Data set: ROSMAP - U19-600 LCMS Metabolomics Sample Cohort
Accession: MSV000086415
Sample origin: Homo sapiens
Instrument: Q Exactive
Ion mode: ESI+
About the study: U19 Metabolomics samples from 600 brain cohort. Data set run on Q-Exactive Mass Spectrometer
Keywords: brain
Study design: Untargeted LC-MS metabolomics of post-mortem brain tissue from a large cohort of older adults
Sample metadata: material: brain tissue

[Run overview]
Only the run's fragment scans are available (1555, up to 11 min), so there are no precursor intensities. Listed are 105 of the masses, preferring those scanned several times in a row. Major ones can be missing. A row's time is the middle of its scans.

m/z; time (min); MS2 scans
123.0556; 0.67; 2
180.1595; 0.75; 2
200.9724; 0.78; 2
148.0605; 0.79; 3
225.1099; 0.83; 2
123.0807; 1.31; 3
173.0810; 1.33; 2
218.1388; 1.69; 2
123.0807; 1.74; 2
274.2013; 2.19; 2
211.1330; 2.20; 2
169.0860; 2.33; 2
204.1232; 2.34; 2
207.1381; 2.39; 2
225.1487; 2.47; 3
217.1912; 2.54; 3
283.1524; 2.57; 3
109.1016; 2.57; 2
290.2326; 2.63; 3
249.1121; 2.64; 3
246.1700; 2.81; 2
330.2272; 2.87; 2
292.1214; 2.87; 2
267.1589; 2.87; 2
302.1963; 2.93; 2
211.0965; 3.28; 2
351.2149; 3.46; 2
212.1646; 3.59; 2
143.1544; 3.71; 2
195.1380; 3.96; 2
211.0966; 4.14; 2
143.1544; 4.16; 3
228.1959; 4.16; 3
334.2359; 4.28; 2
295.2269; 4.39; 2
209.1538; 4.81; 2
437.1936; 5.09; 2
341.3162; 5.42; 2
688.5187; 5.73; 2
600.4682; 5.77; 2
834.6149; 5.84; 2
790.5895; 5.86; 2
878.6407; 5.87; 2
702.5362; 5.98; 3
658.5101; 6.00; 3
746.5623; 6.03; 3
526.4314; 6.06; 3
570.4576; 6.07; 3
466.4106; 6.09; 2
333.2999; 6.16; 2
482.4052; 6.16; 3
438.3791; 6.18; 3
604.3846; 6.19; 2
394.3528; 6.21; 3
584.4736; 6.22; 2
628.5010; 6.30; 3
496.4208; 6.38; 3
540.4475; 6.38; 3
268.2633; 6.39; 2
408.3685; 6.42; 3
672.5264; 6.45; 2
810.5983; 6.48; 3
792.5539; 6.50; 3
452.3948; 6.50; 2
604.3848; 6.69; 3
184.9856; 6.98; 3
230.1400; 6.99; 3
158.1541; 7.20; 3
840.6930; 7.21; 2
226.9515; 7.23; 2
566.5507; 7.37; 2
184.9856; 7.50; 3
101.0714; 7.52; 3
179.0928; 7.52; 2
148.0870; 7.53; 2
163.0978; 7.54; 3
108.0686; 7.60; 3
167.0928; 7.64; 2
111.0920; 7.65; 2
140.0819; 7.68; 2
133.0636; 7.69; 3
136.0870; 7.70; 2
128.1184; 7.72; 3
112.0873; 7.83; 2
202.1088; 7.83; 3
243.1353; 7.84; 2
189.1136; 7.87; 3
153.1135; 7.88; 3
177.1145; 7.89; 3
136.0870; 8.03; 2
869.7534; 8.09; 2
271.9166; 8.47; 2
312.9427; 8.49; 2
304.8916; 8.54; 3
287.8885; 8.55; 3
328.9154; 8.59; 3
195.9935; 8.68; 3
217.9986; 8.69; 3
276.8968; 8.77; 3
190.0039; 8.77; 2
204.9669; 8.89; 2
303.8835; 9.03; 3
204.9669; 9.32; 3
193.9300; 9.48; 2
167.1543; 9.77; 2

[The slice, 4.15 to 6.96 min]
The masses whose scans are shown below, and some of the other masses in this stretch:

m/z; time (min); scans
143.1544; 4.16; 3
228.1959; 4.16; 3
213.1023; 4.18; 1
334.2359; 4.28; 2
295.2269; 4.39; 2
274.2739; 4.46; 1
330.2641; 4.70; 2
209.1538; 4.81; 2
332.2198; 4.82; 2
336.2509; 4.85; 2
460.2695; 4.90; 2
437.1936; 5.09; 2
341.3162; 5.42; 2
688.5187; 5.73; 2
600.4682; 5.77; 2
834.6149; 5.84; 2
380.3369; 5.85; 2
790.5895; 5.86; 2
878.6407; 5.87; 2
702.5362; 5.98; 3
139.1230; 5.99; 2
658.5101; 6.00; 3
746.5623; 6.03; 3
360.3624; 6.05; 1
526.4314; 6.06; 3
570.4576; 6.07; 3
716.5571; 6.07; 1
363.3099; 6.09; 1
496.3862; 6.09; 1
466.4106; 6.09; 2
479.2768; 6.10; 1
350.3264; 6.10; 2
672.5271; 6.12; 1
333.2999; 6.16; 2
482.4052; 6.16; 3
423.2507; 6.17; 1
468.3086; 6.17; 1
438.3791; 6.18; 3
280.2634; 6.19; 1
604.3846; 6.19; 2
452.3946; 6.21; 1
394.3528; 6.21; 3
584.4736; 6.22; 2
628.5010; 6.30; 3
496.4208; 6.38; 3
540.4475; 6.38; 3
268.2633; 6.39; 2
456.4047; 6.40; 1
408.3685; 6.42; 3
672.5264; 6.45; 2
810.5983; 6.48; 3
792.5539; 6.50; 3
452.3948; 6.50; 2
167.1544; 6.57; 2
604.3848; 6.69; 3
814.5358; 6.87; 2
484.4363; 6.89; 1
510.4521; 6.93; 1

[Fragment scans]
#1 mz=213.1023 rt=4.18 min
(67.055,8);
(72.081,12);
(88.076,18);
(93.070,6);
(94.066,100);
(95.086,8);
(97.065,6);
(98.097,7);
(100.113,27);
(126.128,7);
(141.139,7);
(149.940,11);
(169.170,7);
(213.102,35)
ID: C13H12N2O, seen as [M+H]+; assigned to 1,3-Diphenylurea, O=C(Nc1ccccc1)Nc1ccccc1.
Peaks: 213.102 = C13H13N2O+ precursor | 97.065 = C6H9O+ | 94.066 = C6H8N+ from *Nc1ccccc1 | 93.070 = C7H9+ | 67.055 = C5H7+
Chance of each structure for C13H12N2O [M+H]+: 1,3-Diphenylurea, O=C(Nc1ccccc1)Nc1ccccc1 100% | none of these 0%

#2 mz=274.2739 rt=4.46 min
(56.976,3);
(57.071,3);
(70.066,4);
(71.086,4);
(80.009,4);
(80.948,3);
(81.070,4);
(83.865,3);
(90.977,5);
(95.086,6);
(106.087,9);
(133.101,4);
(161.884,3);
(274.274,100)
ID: Ion formula C16H36NO2+; adduct and structure open.
Peaks: 274.274 = C16H36NO2+ precursor | 106.087 = C4H12NO2+ | 95.086 = C7H11+ | 81.070 = C6H9+ | 71.086 = C5H11+ | 70.066 = C4H8N+ | 57.071 = C4H9+

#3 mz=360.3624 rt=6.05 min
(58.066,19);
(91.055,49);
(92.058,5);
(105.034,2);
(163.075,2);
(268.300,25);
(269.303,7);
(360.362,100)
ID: [M]+ of C25H46N: Cetalkonium, CCCCCCCCCCCCCCCC[N+](C)(C)Cc1ccccc1, or an isomer much like it. Likely class: Benzene and substituted derivatives.
Peaks: 360.362 = C25H46N+ precursor | 268.300 = C18H38N+ loss of C7H8 | 91.055 = C7H7+ | 58.066 = C3H8N+

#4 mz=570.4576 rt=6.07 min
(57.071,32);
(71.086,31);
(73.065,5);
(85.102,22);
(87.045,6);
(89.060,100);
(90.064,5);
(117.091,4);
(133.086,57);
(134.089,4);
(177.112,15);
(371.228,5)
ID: [M+NH4]+ of C29H60O9; a weak lead is CCCCCCCCCCCCCOCCOCCOCCOCCOCCOCCOCCOCCO or something close to it.
Peaks: 371.228 = C16H35O9+ | 177.112 = C8H17O4+ | 133.086 = C6H13O3+ | 117.091 = C6H13O2+ | 89.060 = C4H9O2+ | 87.045 = C4H7O2+ | 85.102 = C6H13+ | 73.065 = C4H9O+ | 71.086 = C5H11+ | 57.071 = C4H9+
Chance of each structure for C29H60O9 [M+NH4]+: CCCCCCCCCCCCCOCCOCCOCCOCCOCCOCCOCCOCCO 41% | CC(C)CCCCCCCCCCOCCOCCOCCOCCOCCOCCOCCOCCO 10% | none of these 49%

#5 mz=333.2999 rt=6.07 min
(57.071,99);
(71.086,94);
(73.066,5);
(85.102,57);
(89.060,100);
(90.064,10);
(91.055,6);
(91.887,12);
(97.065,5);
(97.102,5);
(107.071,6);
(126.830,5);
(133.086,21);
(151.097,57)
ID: [M+H]+ of C19H40O4; a weak lead is 2-[2-(2-tridecoxyethoxy)ethoxy]ethanol, CCCCCCCCCCCCCOCCOCCOCCO or something close to it.
Peaks: 151.097 = C6H15O4+ | 107.071 = C4H11O3+ | 97.102 = C7H13+ | 97.065 = C6H9O+ | 91.055 = C7H7+ | 85.102 = C6H13+ | 73.066 = C4H9O+ | 71.086 = C5H11+ | 57.071 = C4H9+

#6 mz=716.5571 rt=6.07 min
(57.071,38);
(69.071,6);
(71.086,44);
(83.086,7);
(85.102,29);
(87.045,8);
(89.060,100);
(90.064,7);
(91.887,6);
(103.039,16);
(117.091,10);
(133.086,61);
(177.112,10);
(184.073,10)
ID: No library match. No confident formula. Small ions: 133.086 C6H13O3+, 117.091 C6H13O2+, 103.039 C4H7O3+, 89.060 C4H9O2+, 87.045 C4H7O2+, 85.102 C6H13+, 83.086 C6H11+. Often a marker: 133.086 (polyethylene glycol unit), 89.060 (polyethylene glycol unit); isomers are possible.

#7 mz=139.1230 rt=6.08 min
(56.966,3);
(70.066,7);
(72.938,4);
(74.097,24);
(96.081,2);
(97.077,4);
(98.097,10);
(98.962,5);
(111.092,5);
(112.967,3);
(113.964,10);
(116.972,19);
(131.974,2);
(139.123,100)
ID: Tentative composition C8H15N2+. This spectrum alone may not be enough to confirm it.
Peaks: 139.123 = C8H15N2+ precursor | 111.092 = C6H11N2+ loss of C2H4 | 98.097 = C6H12N+ loss of C2H3N | 97.077 = C5H9N2+ loss of C3H6 | 96.081 = C6H10N+ loss of C2H5N | 74.097 = C4H12N+ loss of C4H3N | 70.066 = C4H8N+ loss of C4H7N

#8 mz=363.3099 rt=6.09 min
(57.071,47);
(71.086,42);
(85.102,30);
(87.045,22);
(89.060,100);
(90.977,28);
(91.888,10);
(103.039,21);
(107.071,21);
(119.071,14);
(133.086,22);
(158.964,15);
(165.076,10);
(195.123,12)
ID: [M+H]+ of C20H42O5; a weak lead is 3,6,9,12-Tetraoxatetracosan-1-ol, CCCCCCCCCCCCOCCOCCOCCOCCO or something close to it. Likely class: Organooxygen compounds.
Peaks: 195.123 = C8H19O5+ | 165.076 = C6H13O5+ | 119.071 = C5H11O3+ | 107.071 = C4H11O3+ | 103.039 = C4H7O3+ | 87.045 = C4H7O2+ | 85.102 = C6H13+ | 71.086 = C5H11+ | 57.071 = C4H9+
Chance of each structure for C20H42O5 [M+H]+: 3,6,9,12-Tetraoxatetracosan-1-ol, CCCCCCCCCCCCOCCOCCOCCOCCO 19% | 2-[2-[2-[2-(3-methylundecoxy)ethoxy]ethoxy]ethoxy]ethanol, CCCCCCCCC(C)CCOCCOCCOCCOCCO 5% | none of these 76%

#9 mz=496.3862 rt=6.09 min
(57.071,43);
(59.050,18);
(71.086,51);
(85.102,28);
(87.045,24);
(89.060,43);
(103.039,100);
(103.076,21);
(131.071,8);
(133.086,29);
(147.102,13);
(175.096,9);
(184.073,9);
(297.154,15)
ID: [M+NH4]+ of C25H50O8; a weak lead is CCCCCCCCCCCCCOCCOCCOCCOCCOCCOCC(=O)O or something close to it.
Peaks: 175.096 = C8H15O4+ | 147.102 = C7H15O3+ | 133.086 = C6H13O3+ | 131.071 = C6H11O3+ | 103.076 = C5H11O2+ | 103.039 = C4H7O3+ | 89.060 = C4H9O2+ | 87.045 = C4H7O2+ | 85.102 = C6H13+ | 71.086 = C5H11+ | 59.050 = C3H7O+ | 57.071 = C4H9+

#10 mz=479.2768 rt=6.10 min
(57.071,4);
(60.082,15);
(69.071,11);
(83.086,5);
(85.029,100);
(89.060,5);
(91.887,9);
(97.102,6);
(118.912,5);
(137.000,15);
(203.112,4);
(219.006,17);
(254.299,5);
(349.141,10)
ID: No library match. No confident formula. Small ions: 97.102 C7H13+, 85.029 C4H5O2+, 83.086 C6H11+. Often a marker: 85.029 (the acylcarnitine marker); isomers are possible.

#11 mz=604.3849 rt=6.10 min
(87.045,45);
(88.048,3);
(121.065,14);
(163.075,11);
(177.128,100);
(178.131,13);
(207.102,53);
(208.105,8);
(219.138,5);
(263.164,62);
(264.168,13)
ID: [M+NH4]+ of C34H50O8, probably Cc1cc(CCC(=O)OCCOCCOCCOC(=O)CCc2cc(C)c(O)c(C(C)(C)C)c2)cc(C(C)(C)C)c1O. Likely class: Benzene and substituted derivatives.
Peaks: 263.164 = C16H23O3+ from *CCOC(=O)CCc1cc(C)c(O)c(C(C)(C)C)c1 | 219.138 = C14H19O2+ from *C(=O)CCc1cc(C)c(O)c(C(C)(C)C)c1 | 207.102 = C12H15O3+ | 177.128 = C12H17O+ from *Cc1cc(C)c(O)c(C(C)(C)C)c1 | 163.075 = C10H11O2+ | 121.065 = C8H9O+ | 87.045 = C4H7O2+
Chance of each structure for C34H50O8 [M+NH4]+: Cc1cc(CCC(=O)OCCOCCOCCOC(=O)CCc2cc(C)c(O)c(C(C)(C)C)c2)cc(C(C)(C)C)c1O 85% | none of these 15%

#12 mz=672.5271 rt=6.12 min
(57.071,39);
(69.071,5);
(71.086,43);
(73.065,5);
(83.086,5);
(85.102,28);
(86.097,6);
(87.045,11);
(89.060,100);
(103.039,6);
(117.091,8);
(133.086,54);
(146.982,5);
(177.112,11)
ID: [M+NH4]+ of C34H70O11; a weak lead is CCCCCCCCCCCCCCOCCOCCOCCOCCOCCOCCOCCOCCOCCOCCO or something close to it. Likely class: Organooxygen compounds.
Peaks: 177.112 = C8H17O4+ | 133.086 = C6H13O3+ | 117.091 = C6H13O2+ | 103.039 = C4H7O3+ | 89.060 = C4H9O2+ | 87.045 = C4H7O2+ | 85.102 = C6H13+ | 83.086 = C6H11+ | 73.065 = C4H9O+ | 71.086 = C5H11+ | 69.071 = C5H9+ | 57.071 = C4H9+

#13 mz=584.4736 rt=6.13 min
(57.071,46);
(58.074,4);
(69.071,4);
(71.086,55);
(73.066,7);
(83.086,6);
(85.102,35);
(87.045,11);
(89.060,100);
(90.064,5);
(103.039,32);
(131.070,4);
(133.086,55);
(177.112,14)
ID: [M+NH4]+ of C30H62O9; a weak lead is CCCCCCCCCCCCCCOCCOCCOCCOCCOCCOCCOCCOCCO or something close to it. Likely class: Organooxygen compounds.
Peaks: 177.112 = C8H17O4+ | 133.086 = C6H13O3+ | 103.039 = C4H7O3+ | 89.060 = C4H9O2+ | 87.045 = C4H7O2+ | 85.102 = C6H13+ | 83.086 = C6H11+ | 73.066 = C4H9O+ | 71.086 = C5H11+ | 69.071 = C5H9+ | 57.071 = C4H9+

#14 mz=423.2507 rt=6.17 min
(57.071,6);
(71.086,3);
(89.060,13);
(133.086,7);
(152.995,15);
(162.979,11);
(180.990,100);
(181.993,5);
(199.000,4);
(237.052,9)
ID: [M+H]+ of C20H39O7P; best candidate, uncertain: dibutyl 2-dibutoxyphosphorylbutanedioate, CCCCOC(=O)CC(C(=O)OCCCC)P(=O)(OCCCC)OCCCC.
Peaks: 237.052 = C8H14O6P+ | 199.000 = C4H8O7P+ | 180.990 = C4H6O6P+ | 162.979 = C4H4O5P+ | 152.995 = C3H6O5P+ | 133.086 = C6H13O3+ | 89.060 = C4H9O2+ | 57.071 = C4H9+
Chance of each structure for C20H39O7P [M+H]+: dibutyl 2-dibutoxyphosphorylbutanedioate, CCCCOC(=O)CC(C(=O)OCCCC)P(=O)(OCCCC)OCCCC 53% | none of these 47%

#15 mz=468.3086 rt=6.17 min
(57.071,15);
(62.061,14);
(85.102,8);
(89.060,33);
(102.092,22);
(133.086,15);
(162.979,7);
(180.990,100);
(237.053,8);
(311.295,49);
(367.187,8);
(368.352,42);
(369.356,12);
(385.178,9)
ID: Tentative composition C22H47NO7P+. A better scan would help confirm this.
Peaks: 311.295 = C20H39O2+ | 237.053 = C8H14O6P+ | 180.990 = C4H6O6P+ | 162.979 = C4H4O5P+ | 133.086 = C6H13O3+ | 89.060 = C4H9O2+ | 85.102 = C6H13+ | 57.071 = C4H9+

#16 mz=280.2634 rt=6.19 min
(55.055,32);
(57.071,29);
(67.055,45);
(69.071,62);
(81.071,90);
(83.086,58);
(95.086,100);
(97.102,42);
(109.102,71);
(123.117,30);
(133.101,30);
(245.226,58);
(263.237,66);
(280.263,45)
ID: Tentatively the lipid FA 18:2 amide (C18H33NO, [M+H]+).
Peaks: 280.263 = C18H34NO+ precursor | 263.237 = C18H31O+ loss of NH3 | 245.226 = C18H29+ loss of H2O + NH3 | 133.101 = C10H13+ | 123.117 = C9H15+ | 109.102 = C8H13+ | 97.102 = C7H13+ | 95.086 = C7H11+ | 83.086 = C6H11+ | 81.071 = C6H9+ | 69.071 = C5H9+ | 67.055 = C5H7+ | 57.071 = C4H9+ | 55.055 = C4H7+

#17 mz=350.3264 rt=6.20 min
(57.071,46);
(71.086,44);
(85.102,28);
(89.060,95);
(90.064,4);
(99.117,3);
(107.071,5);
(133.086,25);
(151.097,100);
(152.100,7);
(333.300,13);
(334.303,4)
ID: Elutes with scan 5, and the two masses fit one molecule, C19H40O4, as [M+H]+ there and [M+NH4]+ here. [M+NH4]+ of C19H40O4; a weak lead is 2-[2-(2-tridecoxyethoxy)ethoxy]ethanol, CCCCCCCCCCCCCOCCOCCOCCO or something close to it.
Peaks: 151.097 = C6H15O4+ | 107.071 = C4H11O3+ | 85.102 = C6H13+ | 71.086 = C5H11+ | 57.071 = C4H9+

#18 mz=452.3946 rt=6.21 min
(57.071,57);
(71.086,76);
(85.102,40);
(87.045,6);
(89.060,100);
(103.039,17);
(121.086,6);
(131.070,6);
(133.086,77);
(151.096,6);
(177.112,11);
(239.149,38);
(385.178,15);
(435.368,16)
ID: [M+NH4]+ of C24H50O6; a weak lead is CCCCCCCCCCCCCCOCCOCCOCCOCCOCCO or something close to it.
Peaks: 239.149 = C10H23O6+ | 151.096 = C6H15O4+ | 131.070 = C6H11O3+ | 121.086 = C5H13O3+ | 103.039 = C4H7O3+ | 87.045 = C4H7O2+ | 85.102 = C6H13+ | 71.086 = C5H11+ | 57.071 = C4H9+

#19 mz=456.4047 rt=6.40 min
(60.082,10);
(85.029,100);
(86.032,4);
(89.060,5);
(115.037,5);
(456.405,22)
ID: Lipid: CAR 20:0 (C27H53NO4, [M+H]+). The spectrum gives chain length, not branching or attachment site.
Peaks: 456.405 = C27H54NO4+ precursor | 85.029 = C4H5O2+ | 60.082 = C3H10N+

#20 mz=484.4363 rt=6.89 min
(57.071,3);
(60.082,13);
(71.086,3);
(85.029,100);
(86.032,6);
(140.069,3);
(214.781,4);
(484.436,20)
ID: Ion formula C29H58NO4+; adduct and structure open.
Peaks: 484.436 = C29H58NO4+ precursor | 85.029 = C4H5O2+ | 60.082 = C3H10N+

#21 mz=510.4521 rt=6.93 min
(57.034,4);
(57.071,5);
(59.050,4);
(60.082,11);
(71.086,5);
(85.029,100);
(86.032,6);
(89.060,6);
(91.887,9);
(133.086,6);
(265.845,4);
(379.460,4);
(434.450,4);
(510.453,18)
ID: Ion formula C31H60NO4+; adduct and structure open.
Peaks: 510.453 = C31H60NO4+ precursor | 85.029 = C4H5O2+ | 71.086 = C5H11+ | 60.082 = C3H10N+ | 57.071 = C4H9+

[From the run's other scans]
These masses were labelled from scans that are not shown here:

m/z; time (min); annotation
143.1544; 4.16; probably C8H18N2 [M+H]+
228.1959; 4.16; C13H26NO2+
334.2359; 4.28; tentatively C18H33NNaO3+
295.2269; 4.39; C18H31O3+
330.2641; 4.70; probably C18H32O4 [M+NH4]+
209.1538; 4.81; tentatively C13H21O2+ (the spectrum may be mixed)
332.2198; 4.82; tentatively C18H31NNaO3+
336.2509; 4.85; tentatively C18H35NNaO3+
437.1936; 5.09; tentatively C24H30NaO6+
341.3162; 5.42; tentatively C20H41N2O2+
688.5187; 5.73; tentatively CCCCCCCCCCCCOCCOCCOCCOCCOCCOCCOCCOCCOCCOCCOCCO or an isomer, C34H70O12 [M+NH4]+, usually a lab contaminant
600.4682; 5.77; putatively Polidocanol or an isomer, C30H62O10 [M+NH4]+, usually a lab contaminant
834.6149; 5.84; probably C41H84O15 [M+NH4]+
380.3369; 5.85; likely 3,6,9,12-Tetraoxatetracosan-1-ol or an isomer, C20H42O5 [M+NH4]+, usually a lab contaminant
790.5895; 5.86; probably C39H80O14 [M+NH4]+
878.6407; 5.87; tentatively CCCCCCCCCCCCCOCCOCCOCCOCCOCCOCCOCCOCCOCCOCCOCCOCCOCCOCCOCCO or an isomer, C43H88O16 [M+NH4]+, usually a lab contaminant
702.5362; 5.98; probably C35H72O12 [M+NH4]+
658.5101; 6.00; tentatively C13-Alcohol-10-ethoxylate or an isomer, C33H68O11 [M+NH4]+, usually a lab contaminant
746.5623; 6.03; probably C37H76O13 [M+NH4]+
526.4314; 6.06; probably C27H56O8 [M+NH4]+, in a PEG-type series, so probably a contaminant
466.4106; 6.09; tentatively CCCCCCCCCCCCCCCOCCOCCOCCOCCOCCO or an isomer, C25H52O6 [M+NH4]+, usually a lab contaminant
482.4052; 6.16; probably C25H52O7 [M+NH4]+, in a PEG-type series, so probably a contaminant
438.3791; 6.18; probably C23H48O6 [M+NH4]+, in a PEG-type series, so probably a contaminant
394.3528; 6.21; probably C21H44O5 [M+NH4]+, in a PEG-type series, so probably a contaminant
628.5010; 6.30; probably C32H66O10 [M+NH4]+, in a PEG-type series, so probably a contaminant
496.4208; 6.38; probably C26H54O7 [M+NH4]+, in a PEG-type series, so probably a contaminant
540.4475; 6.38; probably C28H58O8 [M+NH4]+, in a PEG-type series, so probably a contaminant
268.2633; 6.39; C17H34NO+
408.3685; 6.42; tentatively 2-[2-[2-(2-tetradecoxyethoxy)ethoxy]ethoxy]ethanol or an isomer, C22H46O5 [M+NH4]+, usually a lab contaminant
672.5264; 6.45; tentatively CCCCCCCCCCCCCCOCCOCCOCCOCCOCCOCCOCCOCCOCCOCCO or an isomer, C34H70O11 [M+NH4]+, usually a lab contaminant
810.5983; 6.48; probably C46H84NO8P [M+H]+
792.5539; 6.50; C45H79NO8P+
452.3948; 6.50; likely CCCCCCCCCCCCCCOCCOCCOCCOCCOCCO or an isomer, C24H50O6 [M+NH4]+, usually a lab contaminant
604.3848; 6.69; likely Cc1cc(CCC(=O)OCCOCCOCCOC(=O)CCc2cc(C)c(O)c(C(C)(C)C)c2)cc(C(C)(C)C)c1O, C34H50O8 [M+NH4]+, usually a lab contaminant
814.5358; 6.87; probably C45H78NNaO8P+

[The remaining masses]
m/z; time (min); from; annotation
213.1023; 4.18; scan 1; 1,3-Diphenylurea, C13H12N2O [M+H]+, usually a lab contaminant
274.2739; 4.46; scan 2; C16H36NO2+
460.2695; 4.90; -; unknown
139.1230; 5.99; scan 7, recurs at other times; tentatively C8H15N2+ (perhaps background, or a peak's tail)
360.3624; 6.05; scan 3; Cetalkonium or an isomer, C25H46N [M]+, usually a lab contaminant
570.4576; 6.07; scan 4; tentatively CCCCCCCCCCCCCOCCOCCOCCOCCOCCOCCOCCOCCO or an isomer, C29H60O9 [M+NH4]+, usually a lab contaminant
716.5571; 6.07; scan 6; unknown
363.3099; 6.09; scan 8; tentatively 3,6,9,12-Tetraoxatetracosan-1-ol or an isomer, C20H42O5 [M+H]+, usually a lab contaminant
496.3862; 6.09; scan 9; tentatively CCCCCCCCCCCCCOCCOCCOCCOCCOCCOCC(=O)O or an isomer, C25H50O8 [M+NH4]+, usually a lab contaminant
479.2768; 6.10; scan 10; unknown
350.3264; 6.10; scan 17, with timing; probably [M+NH4]+ of the molecule that gives 333.2999 (tentatively 2-[2-(2-tridecoxyethoxy)ethoxy]ethanol or an isomer), usually a lab contaminant
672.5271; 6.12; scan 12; tentatively CCCCCCCCCCCCCCOCCOCCOCCOCCOCCOCCOCCOCCOCCOCCO or an isomer, C34H70O11 [M+NH4]+, usually a lab contaminant
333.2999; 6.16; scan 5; tentatively 2-[2-(2-tridecoxyethoxy)ethoxy]ethanol or an isomer, C19H40O4 [M+H]+, usually a lab contaminant
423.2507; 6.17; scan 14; tentatively dibutyl 2-dibutoxyphosphorylbutanedioate, C20H39O7P [M+H]+, usually a lab contaminant
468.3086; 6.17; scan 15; tentatively C22H47NO7P+
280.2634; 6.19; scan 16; tentatively FA 18:2 amide, C18H33NO [M+H]+
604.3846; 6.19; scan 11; likely Cc1cc(CCC(=O)OCCOCCOCCOC(=O)CCc2cc(C)c(O)c(C(C)(C)C)c2)cc(C(C)(C)C)c1O, C34H50O8 [M+NH4]+, usually a lab contaminant
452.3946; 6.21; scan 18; tentatively CCCCCCCCCCCCCCOCCOCCOCCOCCOCCO or an isomer, C24H50O6 [M+NH4]+, usually a lab contaminant
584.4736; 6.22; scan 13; tentatively CCCCCCCCCCCCCCOCCOCCOCCOCCOCCOCCOCCOCCO or an isomer, C30H62O9 [M+NH4]+, usually a lab contaminant
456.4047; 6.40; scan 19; CAR 20:0, C27H53NO4 [M+H]+
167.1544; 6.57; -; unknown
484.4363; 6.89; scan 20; C29H58NO4+
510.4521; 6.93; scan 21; C31H60NO4+

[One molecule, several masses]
- At 6.16 min, 2 masses probably come from one molecule, tentatively 2-[2-(2-tridecoxyethoxy)ethoxy]ethanol or an isomer (C19H40O4), usually a lab contaminant: 333.2999 [M+H]+ and 350.3264 [M+NH4]+.